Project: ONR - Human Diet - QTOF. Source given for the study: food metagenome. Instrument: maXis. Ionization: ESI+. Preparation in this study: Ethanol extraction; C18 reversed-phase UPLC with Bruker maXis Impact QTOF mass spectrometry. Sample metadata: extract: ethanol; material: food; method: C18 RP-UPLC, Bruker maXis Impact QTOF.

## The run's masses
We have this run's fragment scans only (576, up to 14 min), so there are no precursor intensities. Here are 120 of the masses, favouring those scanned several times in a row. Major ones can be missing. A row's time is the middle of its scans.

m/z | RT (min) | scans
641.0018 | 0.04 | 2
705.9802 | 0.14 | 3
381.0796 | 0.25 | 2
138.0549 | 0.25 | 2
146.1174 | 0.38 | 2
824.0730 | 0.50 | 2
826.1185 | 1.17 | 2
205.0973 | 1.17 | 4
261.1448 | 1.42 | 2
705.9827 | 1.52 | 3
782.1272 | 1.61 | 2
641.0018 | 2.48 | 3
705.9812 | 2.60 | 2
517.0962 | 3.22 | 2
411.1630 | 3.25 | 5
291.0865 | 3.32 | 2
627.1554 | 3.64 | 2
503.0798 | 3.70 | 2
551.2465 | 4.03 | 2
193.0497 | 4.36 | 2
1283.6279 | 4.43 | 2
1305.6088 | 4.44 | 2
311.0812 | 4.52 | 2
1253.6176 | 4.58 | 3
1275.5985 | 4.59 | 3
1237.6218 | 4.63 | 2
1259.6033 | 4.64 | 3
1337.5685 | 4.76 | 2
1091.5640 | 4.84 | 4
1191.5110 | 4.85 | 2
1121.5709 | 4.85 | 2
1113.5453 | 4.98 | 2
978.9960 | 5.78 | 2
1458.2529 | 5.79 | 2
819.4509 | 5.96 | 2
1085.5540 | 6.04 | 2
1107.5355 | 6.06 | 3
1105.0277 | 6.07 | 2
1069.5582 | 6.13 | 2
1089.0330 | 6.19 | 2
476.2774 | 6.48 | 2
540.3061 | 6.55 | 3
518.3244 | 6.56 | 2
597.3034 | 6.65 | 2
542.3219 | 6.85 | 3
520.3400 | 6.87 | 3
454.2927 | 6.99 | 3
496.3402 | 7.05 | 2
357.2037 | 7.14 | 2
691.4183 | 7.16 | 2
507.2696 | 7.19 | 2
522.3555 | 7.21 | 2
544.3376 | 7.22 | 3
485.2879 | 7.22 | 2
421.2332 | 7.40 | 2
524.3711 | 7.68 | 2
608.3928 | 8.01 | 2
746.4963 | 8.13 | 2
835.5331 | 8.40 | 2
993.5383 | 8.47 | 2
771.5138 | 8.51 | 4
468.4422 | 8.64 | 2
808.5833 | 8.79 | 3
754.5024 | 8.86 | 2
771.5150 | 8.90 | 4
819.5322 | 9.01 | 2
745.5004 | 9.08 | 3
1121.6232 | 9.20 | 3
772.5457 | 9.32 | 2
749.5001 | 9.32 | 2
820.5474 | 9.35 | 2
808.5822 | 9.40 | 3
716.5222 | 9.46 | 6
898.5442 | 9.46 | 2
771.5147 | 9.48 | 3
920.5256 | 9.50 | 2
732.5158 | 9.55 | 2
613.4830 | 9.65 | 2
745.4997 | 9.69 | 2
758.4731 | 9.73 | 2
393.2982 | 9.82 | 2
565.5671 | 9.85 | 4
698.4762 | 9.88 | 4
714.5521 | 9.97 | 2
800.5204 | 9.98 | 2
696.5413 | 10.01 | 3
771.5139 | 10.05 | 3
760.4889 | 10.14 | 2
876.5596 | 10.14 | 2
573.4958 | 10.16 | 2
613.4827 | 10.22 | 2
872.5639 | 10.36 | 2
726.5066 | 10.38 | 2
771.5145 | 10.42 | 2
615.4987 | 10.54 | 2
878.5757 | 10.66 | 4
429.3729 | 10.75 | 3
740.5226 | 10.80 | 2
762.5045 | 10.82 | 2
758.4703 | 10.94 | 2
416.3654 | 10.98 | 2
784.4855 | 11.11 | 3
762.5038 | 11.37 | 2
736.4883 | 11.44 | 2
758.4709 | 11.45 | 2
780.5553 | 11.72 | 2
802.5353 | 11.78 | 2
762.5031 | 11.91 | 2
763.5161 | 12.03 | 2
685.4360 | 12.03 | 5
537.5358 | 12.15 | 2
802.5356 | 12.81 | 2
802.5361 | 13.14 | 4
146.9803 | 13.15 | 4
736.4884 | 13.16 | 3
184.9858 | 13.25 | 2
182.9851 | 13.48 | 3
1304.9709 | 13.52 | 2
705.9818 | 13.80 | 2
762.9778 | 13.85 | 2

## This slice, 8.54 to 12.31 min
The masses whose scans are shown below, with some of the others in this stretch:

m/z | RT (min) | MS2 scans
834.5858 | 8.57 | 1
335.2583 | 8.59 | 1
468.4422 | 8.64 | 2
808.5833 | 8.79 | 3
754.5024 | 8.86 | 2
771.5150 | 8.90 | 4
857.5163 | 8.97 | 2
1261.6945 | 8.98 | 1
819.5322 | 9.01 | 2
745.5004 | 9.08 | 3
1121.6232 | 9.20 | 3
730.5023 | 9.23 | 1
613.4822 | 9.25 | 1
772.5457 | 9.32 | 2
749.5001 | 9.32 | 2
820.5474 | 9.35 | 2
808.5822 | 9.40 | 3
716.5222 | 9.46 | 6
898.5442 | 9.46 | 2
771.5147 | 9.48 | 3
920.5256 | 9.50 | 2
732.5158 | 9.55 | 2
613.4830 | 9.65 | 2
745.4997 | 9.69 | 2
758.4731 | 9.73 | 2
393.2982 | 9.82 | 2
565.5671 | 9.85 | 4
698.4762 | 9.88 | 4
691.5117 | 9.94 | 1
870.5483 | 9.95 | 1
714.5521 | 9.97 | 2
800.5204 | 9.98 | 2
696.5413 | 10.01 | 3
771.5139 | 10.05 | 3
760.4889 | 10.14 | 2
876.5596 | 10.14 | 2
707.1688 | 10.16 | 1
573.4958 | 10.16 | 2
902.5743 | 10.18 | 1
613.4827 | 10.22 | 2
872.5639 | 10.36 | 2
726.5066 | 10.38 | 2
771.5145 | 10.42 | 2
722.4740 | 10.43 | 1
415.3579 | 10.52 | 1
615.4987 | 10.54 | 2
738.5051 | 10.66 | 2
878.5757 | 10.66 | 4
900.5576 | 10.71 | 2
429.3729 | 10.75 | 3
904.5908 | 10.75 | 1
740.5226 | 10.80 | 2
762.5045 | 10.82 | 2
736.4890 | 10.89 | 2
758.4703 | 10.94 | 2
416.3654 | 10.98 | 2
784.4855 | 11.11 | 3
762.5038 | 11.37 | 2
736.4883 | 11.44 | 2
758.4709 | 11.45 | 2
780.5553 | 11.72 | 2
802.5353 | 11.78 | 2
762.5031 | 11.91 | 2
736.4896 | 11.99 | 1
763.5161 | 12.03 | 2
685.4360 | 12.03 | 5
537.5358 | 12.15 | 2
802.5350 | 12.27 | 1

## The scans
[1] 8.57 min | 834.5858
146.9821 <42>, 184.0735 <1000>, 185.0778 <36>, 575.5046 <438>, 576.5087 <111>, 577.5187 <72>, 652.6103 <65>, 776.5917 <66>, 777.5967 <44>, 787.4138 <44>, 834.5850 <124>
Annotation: Likely the lipid PC 36:2;O3 (C44H84NO11P, [M+H]+). A better scan would help confirm this.
Peaks: m/z 184.0735 C5H15NO4P+ | m/z 575.5046 C37H67O4+ | m/z 577.5187 C37H69O4+ | m/z 834.5850 precursor

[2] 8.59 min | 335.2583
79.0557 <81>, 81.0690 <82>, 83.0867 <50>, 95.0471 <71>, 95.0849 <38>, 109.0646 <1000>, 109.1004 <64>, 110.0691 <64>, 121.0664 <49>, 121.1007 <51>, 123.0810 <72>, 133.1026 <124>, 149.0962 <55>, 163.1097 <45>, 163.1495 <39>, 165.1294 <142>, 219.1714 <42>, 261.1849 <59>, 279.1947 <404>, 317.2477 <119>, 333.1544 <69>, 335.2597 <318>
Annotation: Losses from the precursor: H2O to 317.2477, C4H8 to 279.1947. By mass alone: 149.0962 C10H13O+, 109.0646 C7H9O+. Formula: undetermined. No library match.

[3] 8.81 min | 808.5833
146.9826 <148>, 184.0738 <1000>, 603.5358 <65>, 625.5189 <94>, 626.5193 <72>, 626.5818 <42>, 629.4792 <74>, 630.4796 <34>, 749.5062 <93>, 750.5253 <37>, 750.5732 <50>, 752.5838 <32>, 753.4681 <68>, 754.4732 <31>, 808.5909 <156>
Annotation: Ion formula C44H84NNaO8P+; adduct and structure open. Another ion of the same compound would help confirm this.
Peaks: m/z 146.9826 C2H5NaO4P+ | m/z 603.5358 C39H71O4+ | m/z 808.5909 precursor

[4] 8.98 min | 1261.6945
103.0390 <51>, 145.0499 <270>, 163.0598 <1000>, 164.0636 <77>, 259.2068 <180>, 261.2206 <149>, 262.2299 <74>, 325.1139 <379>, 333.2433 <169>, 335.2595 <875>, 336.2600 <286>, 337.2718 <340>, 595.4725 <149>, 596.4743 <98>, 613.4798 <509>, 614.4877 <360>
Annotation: By mass alone: 145.0499 C6H9O4+, 103.0390 C4H7O3+. Formula: undetermined. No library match.

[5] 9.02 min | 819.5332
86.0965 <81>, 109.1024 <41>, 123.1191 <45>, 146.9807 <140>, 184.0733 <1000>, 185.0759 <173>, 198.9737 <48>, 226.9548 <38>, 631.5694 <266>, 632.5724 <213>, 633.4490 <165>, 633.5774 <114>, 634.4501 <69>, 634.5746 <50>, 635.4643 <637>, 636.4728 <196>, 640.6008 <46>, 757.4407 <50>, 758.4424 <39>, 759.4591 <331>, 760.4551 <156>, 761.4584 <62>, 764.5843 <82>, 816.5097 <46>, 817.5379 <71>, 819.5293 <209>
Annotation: Ion formula probably C44H78NNaO9P+. The selected precursor is its M+1 isotope peak.

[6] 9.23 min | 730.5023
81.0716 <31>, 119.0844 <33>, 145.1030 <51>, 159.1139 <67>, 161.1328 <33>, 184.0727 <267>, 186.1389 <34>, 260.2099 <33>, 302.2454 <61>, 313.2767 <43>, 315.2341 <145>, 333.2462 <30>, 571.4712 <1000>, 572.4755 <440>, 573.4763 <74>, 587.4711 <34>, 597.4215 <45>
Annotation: Ion formula probably C39H73NO9P+.
Peaks: m/z 184.0727 C5H15NO4P+ | m/z 571.4712 C37H63O4+

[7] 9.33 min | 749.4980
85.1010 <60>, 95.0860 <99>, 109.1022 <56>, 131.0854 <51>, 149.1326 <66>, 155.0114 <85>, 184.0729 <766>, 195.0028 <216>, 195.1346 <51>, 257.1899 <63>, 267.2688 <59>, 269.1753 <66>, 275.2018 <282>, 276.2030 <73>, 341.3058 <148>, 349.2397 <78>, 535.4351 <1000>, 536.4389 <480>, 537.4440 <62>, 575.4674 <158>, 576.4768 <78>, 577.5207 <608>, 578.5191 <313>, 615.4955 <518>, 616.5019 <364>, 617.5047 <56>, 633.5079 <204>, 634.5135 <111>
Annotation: By mass alone: 149.1326 C11H17+, 131.0854 C10H11+, 95.0860 C7H11+, 85.1010 C6H13+. Formula: undetermined. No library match.

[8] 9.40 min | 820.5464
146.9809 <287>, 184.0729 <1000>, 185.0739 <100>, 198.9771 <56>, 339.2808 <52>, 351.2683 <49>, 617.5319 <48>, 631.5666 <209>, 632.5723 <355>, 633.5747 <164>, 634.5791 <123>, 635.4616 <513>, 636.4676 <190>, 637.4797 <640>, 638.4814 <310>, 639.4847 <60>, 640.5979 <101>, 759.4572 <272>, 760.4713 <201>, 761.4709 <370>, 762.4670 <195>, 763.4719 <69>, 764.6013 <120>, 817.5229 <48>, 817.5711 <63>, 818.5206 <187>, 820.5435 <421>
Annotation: Ion formula probably C44H80NNaO9P+.
Peaks: m/z 146.9809 C2H5NaO4P+ | m/z 198.9771 C5H5NaO5P+ | m/z 351.2683 C25H35O+ | m/z 631.5666 C41H75O4+ | m/z 635.4616 C32H69NaO8P+ | m/z 762.4670 C40H70NNaO9P+ (C4H10 lost) | m/z 820.5435 precursor

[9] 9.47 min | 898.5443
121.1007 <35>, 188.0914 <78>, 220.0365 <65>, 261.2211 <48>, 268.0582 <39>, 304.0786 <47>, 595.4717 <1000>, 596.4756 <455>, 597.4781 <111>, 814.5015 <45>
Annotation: Likely the lipid PI 38:7 (C47H77O13P, [M+NH4]+).
Peaks: m/z 188.0914 C8H14NO4+ | m/z 220.0365 C7H11NO5P+ | m/z 261.2211 C18H29O+ | m/z 304.0786 C8H19NO9P+ | m/z 814.5015 C46H73NO9P+

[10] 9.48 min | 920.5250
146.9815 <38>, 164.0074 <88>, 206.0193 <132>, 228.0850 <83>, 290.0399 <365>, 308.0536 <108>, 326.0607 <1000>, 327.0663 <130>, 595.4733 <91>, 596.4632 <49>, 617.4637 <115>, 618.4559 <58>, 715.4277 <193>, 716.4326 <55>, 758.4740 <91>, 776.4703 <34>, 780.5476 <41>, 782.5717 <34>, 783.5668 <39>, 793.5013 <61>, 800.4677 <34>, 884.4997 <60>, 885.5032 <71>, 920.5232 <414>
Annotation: Ion formula probably C47H80NNaO13P+. Another ion of the same compound would help confirm this.
Peaks: m/z 206.0193 C4H10NNaO5P+ | m/z 228.0850 C8H15NNaO5+ | m/z 290.0399 C8H14NNaO7P+ | m/z 595.4733 C39H63O4+ | m/z 617.4637 C34H65O9+ | m/z 618.4559 C31H65NNaO9+ | m/z 758.4740 C41H70NNaO8P+ | m/z 920.5232 precursor

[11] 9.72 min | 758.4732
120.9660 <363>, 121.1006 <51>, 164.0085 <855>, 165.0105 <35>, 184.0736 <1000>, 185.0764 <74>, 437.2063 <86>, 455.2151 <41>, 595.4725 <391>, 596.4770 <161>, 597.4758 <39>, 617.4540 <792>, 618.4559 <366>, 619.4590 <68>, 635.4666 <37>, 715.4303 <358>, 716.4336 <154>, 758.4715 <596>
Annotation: Ion formula C41H70NNaO8P+; adduct and structure open. Likely class: Glycerophospholipids.
Peaks: m/z 121.1006 C9H13+ | m/z 164.0085 C2H8NNaO4P+ | m/z 437.2063 C21H35NaO6P+ | m/z 595.4725 C39H63O4+ | m/z 617.4540 C39H62NaO4+ | m/z 715.4303 C39H65NaO8P+ (C2H5N lost) | m/z 758.4715 precursor

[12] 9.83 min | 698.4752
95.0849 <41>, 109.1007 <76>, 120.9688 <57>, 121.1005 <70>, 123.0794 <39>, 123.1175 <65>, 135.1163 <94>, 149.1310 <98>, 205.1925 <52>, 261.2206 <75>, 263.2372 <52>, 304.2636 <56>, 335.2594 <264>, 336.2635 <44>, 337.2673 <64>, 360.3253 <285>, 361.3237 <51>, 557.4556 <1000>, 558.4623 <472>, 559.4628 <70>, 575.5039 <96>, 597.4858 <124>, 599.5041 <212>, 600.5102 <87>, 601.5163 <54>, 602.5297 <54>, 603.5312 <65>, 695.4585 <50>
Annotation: phosphatidylethanolamine; PE 33:4; C38H68NO8P; [M+H]+.
Peaks: m/z 95.0849 C7H11+ | m/z 109.1007 C8H13+ | m/z 120.9688 C2H2O4P+ | m/z 121.1005 C9H13+ | m/z 123.1175 C9H15+ | m/z 135.1163 C10H15+ | m/z 261.2206 C18H29O+ | m/z 263.2372 C18H31O+ | m/z 304.2636 C20H34NO+ | m/z 360.3253 C24H42NO+ | m/z 557.4556 C36H61O4+ | m/z 575.5039 C37H67O4+

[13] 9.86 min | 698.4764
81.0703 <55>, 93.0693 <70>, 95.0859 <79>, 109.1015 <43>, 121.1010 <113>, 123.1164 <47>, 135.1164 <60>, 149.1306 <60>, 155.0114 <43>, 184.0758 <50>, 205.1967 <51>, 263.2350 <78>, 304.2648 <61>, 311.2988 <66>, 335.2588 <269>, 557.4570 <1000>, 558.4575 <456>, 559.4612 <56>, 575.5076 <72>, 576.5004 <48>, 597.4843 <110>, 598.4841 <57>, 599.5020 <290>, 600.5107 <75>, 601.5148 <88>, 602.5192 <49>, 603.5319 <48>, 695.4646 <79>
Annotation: Ion formula C38H69NO8P+; adduct and structure open. Likely class: Glycerophospholipids.
Peaks: m/z 81.0703 C6H9+ | m/z 93.0693 C7H9+ | m/z 95.0859 C7H11+ | m/z 109.1015 C8H13+ | m/z 121.1010 C9H13+ | m/z 123.1164 C9H15+ | m/z 135.1164 C10H15+ | m/z 155.0114 C3H8O5P+ | m/z 184.0758 C12H10NO+ | m/z 335.2588 C21H35O3+ | m/z 557.4570 C36H61O4+ | m/z 576.5004 C36H66NO4+ | m/z 598.4841 C38H64NO4+

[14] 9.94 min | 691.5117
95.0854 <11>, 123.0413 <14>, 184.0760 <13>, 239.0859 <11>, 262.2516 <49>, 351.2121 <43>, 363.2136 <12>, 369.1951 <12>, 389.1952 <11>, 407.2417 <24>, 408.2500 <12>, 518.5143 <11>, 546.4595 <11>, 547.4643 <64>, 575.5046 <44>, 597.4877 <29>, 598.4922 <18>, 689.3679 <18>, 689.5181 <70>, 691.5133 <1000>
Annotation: Ion formula probably C39H72NaO8+. Another ion of the same compound would help confirm this.

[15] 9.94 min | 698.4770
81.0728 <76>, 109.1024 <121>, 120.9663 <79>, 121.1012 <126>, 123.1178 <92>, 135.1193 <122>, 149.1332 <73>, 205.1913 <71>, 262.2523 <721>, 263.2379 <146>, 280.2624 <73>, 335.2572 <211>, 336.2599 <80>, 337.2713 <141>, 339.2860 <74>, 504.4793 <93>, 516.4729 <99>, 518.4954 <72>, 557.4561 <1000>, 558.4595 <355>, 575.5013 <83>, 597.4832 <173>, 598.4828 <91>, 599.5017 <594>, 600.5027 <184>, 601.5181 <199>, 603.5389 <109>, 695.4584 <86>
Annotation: PE 33:4, C38H68NO8P, [M+H]+; phosphatidylethanolamine by its class-specific fragments. Sum composition; the individual chains are not resolved.
Peaks: m/z 121.1012 C9H13+ | m/z 123.1178 C9H15+ | m/z 149.1332 C11H17+ | m/z 262.2523 C18H32N+ | m/z 263.2379 C18H31O+ | m/z 504.4793 C33H62NO2+ | m/z 557.4561 C36H61O4+ | m/z 598.4828 C38H64NO4+

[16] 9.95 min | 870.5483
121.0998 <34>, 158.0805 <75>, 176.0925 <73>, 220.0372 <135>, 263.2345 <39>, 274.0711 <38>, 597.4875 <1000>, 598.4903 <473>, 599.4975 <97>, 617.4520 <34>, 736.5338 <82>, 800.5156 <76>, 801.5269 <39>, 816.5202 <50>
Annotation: Ion formula probably C46H81NO12P+. A better scan would help confirm this.
Peaks: m/z 158.0805 C7H12NO3+ | m/z 176.0925 C7H14NO4+ | m/z 220.0372 C7H11NO5P+ | m/z 816.5202 C46H75NO9P+ (3 H2O lost)

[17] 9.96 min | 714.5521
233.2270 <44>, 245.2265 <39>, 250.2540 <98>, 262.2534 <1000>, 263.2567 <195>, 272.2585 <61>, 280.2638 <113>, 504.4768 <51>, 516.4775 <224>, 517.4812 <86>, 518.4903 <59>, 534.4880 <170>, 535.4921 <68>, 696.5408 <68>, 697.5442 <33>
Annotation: A weak lead: HexCer 34:2;O3, C40H75NO9, [M+H]+.
Peaks: m/z 233.2270 C17H29+ | m/z 250.2540 C17H32N+ | m/z 262.2534 C18H32N+ | m/z 272.2585 C16H34NO2+ | m/z 280.2638 C18H34NO+ | m/z 504.4768 C33H62NO2+ | m/z 516.4775 C34H62NO2+ | m/z 534.4880 C34H64NO3+ | m/z 696.5408 C40H74NO8+ (H2O lost)

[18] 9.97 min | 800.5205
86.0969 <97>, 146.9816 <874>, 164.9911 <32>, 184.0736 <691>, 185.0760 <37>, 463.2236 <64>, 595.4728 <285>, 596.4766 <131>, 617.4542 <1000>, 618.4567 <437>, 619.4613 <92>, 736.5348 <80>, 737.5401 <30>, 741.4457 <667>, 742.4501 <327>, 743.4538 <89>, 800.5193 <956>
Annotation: Ion formula C44H76NNaO8P+; adduct and structure open. Likely class: Glycerophospholipids.
Peaks: m/z 86.0969 C5H12N+ | m/z 146.9816 C2H5NaO4P+ | m/z 595.4728 C39H63O4+ | m/z 741.4457 C41H67NaO8P+ (C3H9N lost) | m/z 800.5193 precursor

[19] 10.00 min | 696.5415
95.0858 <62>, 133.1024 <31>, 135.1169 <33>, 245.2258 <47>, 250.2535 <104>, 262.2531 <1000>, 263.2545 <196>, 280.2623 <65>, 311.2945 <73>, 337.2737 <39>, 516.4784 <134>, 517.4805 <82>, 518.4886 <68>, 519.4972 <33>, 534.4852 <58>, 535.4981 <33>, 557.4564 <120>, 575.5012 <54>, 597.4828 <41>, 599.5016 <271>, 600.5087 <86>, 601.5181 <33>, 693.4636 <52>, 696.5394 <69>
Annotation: Elutes with scan 17, and the two masses fit one molecule, C40H75NO9, as [M+H]+ there and [M+H-H2O]+ here. That would make the ion C40H74NO8+.
Peaks: m/z 95.0858 C7H11+ | m/z 245.2258 C18H29+ | m/z 250.2535 C17H32N+ | m/z 262.2531 C18H32N+ | m/z 311.2945 C20H39O2+ | m/z 516.4784 C34H62NO2+ | m/z 696.5394 precursor

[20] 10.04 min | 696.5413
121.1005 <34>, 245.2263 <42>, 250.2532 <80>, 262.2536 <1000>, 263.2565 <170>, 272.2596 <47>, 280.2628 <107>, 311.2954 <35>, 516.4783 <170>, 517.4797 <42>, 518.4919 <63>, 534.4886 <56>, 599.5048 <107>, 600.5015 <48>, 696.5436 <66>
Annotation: Appears at about the same time as scan 17, and the two masses fit one molecule, C40H75NO9, as [M+H]+ there and [M+H-H2O]+ here. The ion is then C40H74NO8+.
Peaks: m/z 245.2263 C18H29+ | m/z 250.2532 C17H32N+ | m/z 262.2536 C18H32N+ | m/z 280.2628 C18H34NO+ | m/z 516.4783 C34H62NO2+ | m/z 518.4919 C34H64NO2+ | m/z 534.4886 C34H64NO3+ | m/z 599.5048 C39H67O4+ | m/z 696.5436 precursor

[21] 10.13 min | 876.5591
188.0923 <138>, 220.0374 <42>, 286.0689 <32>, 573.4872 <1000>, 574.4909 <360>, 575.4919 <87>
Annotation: Ion formula probably C45H83NO13P+. Another ion of the same compound would help confirm this.
Peaks: m/z 188.0923 C8H14NO4+ | m/z 220.0374 C7H11NO5P+ | m/z 573.4872 C37H65O4+

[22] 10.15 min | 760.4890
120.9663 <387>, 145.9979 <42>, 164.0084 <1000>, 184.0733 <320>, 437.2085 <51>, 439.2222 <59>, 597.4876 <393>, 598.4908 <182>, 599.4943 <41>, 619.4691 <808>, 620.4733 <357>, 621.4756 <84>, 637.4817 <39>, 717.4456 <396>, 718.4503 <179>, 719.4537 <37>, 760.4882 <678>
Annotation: Ion formula C41H72NNaO8P+; adduct and structure open.
Peaks: m/z 145.9979 C2H6NNaO3P+ | m/z 164.0084 C2H8NNaO4P+ | m/z 437.2085 C23H34O6P+ | m/z 439.2222 C21H37NaO6P+ | m/z 597.4876 C39H65O4+ | m/z 619.4691 C39H64NaO4+ | m/z 717.4456 C39H67NaO8P+ (C2H5N lost) | m/z 760.4882 precursor

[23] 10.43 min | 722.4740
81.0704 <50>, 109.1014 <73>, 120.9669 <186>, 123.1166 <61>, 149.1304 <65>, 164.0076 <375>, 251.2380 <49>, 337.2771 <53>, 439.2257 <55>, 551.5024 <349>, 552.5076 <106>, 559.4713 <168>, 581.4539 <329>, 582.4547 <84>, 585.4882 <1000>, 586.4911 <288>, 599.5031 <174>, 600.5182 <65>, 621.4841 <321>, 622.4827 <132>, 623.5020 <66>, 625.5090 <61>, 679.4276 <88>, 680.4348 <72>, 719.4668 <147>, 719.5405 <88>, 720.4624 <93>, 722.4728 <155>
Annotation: Ion formula probably C38H70NNaO8P+.
Peaks: m/z 81.0704 C6H9+ | m/z 109.1014 C8H13+ | m/z 123.1166 C9H15+ | m/z 164.0076 C2H8NNaO4P+ | m/z 251.2380 C17H31O+ | m/z 439.2257 C23H36O6P+ | m/z 581.4539 C36H62NaO4+ | m/z 599.5031 C37H68NaO4+ | m/z 722.4728 precursor

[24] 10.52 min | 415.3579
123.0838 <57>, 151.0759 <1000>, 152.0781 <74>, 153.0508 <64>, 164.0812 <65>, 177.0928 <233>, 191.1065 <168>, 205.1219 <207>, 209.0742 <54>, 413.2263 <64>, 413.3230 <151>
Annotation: Tentative formulas, best first: C28H47O2+ 0.76. Assuming C28H47O2+: peaks explained: 205.1219 C13H17O2+, 191.1065 C12H15O2+, 151.0759 C9H11O2+. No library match.

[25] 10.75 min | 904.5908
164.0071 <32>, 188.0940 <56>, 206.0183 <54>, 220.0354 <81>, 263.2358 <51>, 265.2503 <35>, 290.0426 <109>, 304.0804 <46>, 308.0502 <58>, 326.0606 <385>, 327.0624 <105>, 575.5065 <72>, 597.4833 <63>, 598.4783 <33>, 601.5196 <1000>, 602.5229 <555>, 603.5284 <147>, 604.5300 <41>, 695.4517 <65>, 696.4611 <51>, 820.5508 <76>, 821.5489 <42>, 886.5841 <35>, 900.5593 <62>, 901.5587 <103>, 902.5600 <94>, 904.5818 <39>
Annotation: Ion C47H87NO13P+, likely [M+H]+ of C47H86NO13P; structure open.

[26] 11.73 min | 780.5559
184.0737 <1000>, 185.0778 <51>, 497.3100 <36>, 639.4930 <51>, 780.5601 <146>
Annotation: phosphatidylcholine; PC 36:5; C44H78NO8P; [M+H]+. Only the total of carbons and double bonds is known.
Peaks: m/z 184.0737 C5H15NO4P+ | m/z 780.5601 precursor

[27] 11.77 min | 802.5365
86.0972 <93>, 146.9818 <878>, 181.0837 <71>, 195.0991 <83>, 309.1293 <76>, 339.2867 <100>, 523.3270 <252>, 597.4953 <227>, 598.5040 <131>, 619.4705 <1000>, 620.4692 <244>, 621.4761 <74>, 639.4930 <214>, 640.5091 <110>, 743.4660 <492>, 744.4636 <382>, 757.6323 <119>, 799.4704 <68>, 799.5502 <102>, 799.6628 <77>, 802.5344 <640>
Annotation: Appears at about the same time as scan 26, and together they fit one molecule, C44H78NO8P, as [M+H]+ there and [M+Na]+ here. The ion is then C44H78NNaO8P+.
Peaks: m/z 86.0972 C5H12N+ | m/z 146.9818 C2H5NaO4P+ | m/z 181.0837 C8H14NaO3+ | m/z 195.0991 C9H16NaO3+ | m/z 339.2867 C19H40NaO3+ | m/z 802.5344 precursor

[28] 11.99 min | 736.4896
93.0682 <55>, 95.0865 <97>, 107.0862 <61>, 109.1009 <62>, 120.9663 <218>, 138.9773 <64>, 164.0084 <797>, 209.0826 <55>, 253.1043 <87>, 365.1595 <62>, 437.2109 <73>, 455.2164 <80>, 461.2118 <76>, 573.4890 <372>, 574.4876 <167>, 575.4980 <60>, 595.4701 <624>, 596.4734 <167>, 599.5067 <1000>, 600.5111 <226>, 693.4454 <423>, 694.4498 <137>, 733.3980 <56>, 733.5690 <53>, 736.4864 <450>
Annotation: Ion formula C39H72NNaO8P+; adduct and structure open. Likely class: Glycerophospholipids.
Peaks: m/z 95.0865 C7H11+ | m/z 107.0862 C8H11+ | m/z 109.1009 C8H13+ | m/z 164.0084 C2H8NNaO4P+ | m/z 253.1043 C11H18NaO5+ | m/z 455.2164 C21H37NaO7P+ | m/z 573.4890 C37H65O4+ | m/z 595.4701 C37H64NaO4+ | m/z 693.4454 C37H67NaO8P+ (C2H5N lost) | m/z 736.4864 precursor

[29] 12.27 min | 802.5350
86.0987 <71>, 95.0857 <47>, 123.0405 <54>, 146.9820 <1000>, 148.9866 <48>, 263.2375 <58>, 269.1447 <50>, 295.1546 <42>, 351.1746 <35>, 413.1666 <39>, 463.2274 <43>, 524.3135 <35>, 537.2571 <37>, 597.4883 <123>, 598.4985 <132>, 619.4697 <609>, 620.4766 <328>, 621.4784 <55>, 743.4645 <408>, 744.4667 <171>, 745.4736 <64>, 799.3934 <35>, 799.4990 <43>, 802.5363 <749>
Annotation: Ion formula C44H78NNaO8P+; adduct and structure open. Likely class: Glycerophospholipids.
Peaks: m/z 95.0857 C7H11+ | m/z 146.9820 C2H5NaO4P+ | m/z 263.2375 C18H31O+ | m/z 295.1546 C16H23O5+ | m/z 597.4883 C39H65O4+ | m/z 598.4985 C42H64NO+ | m/z 620.4766 C35H68NNaO4P+ | m/z 743.4645 C41H69NaO8P+ (C3H9N lost) | m/z 802.5363 precursor

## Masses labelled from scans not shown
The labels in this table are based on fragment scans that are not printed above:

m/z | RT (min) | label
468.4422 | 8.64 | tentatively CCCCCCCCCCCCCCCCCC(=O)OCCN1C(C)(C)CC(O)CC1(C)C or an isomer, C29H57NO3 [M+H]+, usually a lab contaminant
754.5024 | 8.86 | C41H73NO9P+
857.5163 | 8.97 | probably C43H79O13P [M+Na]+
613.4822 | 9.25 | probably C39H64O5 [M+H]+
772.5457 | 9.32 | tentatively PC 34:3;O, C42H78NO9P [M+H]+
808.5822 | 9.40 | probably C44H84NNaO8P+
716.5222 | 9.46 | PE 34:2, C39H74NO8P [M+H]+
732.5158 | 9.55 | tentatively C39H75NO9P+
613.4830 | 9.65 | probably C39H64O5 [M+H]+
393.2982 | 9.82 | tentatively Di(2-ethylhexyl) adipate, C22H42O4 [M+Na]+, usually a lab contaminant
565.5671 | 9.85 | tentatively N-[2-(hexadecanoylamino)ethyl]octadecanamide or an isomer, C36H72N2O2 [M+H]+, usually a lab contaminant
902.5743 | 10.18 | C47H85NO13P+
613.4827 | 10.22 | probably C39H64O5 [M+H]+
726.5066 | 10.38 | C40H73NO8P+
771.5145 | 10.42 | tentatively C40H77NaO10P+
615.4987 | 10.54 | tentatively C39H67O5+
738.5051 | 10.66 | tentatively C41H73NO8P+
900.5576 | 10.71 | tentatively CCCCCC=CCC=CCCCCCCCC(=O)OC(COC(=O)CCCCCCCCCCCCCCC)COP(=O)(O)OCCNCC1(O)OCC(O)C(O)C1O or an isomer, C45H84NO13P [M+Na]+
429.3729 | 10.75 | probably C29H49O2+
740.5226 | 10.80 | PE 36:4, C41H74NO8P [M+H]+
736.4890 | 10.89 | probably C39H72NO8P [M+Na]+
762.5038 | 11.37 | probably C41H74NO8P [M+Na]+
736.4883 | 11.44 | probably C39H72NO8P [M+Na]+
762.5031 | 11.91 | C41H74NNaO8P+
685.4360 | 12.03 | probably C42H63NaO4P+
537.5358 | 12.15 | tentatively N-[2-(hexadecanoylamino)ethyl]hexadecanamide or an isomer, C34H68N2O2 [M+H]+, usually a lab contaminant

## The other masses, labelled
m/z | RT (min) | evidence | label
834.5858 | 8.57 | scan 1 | likely PC 36:2;O3, C44H84NO11P [M+H]+
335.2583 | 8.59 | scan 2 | unknown
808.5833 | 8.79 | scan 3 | probably C44H84NNaO8P+
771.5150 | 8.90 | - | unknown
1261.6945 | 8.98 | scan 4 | unknown
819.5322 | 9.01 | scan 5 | perhaps an isotope peak of C44H78NNaO9P+
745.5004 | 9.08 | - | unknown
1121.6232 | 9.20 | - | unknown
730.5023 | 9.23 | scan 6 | tentatively C39H73NO9P+
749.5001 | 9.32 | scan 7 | unknown
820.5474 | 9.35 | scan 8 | tentatively C44H80NNaO9P+
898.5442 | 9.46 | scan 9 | likely PI 38:7, C47H77O13P [M+NH4]+
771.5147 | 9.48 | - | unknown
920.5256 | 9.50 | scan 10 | tentatively C47H80NNaO13P+
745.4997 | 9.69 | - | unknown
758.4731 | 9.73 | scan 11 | C41H70NNaO8P+
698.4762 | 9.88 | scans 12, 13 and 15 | PE 33:4, C38H68NO8P [M+H]+
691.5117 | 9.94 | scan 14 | tentatively C39H72NaO8+
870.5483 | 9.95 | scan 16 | tentatively C46H81NO12P+
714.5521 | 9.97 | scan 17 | tentatively HexCer 34:2;O3, C40H75NO9 [M+H]+
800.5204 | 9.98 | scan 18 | C44H76NNaO8P+
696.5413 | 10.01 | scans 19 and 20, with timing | probably [M+H-H2O]+ of the molecule that gives 714.5521 (tentatively HexCer 34:2;O3)
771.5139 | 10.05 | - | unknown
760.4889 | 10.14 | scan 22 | C41H72NNaO8P+
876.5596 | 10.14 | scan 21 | tentatively C45H83NO13P+
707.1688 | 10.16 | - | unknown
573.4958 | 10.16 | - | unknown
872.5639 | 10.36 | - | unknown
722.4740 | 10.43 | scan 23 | tentatively C38H70NNaO8P+
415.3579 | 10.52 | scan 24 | unknown
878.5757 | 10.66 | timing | probably [M+H]+ of the molecule that gives 900.5576 (C45H84NO13P)
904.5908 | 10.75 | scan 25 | probably C47H86NO13P [M+H]+
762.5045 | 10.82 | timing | probably [M+Na]+ of the molecule that gives 740.5226 (PE 36:4)
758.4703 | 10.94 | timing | probably [M+2Na-H]+ of the molecule that gives 736.4890 (C39H72NO8P)
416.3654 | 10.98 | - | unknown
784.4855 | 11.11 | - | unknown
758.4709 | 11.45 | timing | probably [M+2Na-H]+ of the molecule that gives 736.4883 (C39H72NO8P)
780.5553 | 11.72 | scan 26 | PC 36:5, C44H78NO8P [M+H]+
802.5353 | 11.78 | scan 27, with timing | probably [M+Na]+ of the molecule that gives 780.5553 (PC 36:5)
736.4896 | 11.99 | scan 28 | C39H72NNaO8P+
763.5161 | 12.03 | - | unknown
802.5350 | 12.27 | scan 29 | C44H78NNaO8P+

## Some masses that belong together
- At 9.97 min, 2 masses probably come from one molecule, tentatively HexCer 34:2;O3 (C40H75NO9): 714.5521 [M+H]+ and 696.5413 [M+H-H2O]+.
- At 10.71 min, 2 masses probably come from one molecule, tentatively CCCCCC=CCC=CCCCCCCCC(=O)OC(COC(=O)CCCCCCCCCCCCCCC)COP(=O)(O)OCCNCC1(O)OCC(O)C(O)C1O or an isomer (C45H84NO13P): 900.5576 [M+Na]+ and 878.5757 [M+H]+.
- At 10.80 min, 2 masses probably come from one molecule, PE 36:4 (C41H74NO8P): 740.5226 [M+H]+ and 762.5045 [M+Na]+.
- At 10.89 min, 2 masses probably come from one molecule, C39H72NO8P: 736.4890 [M+Na]+ and 758.4703 [M+2Na-H]+.
- At 11.44 min, 2 masses probably come from one molecule, C39H72NO8P: 736.4883 [M+Na]+ and 758.4709 [M+2Na-H]+.
- At 11.72 min, 2 masses probably come from one molecule, PC 36:5 (C44H78NO8P): 780.5553 [M+H]+ and 802.5353 [M+Na]+.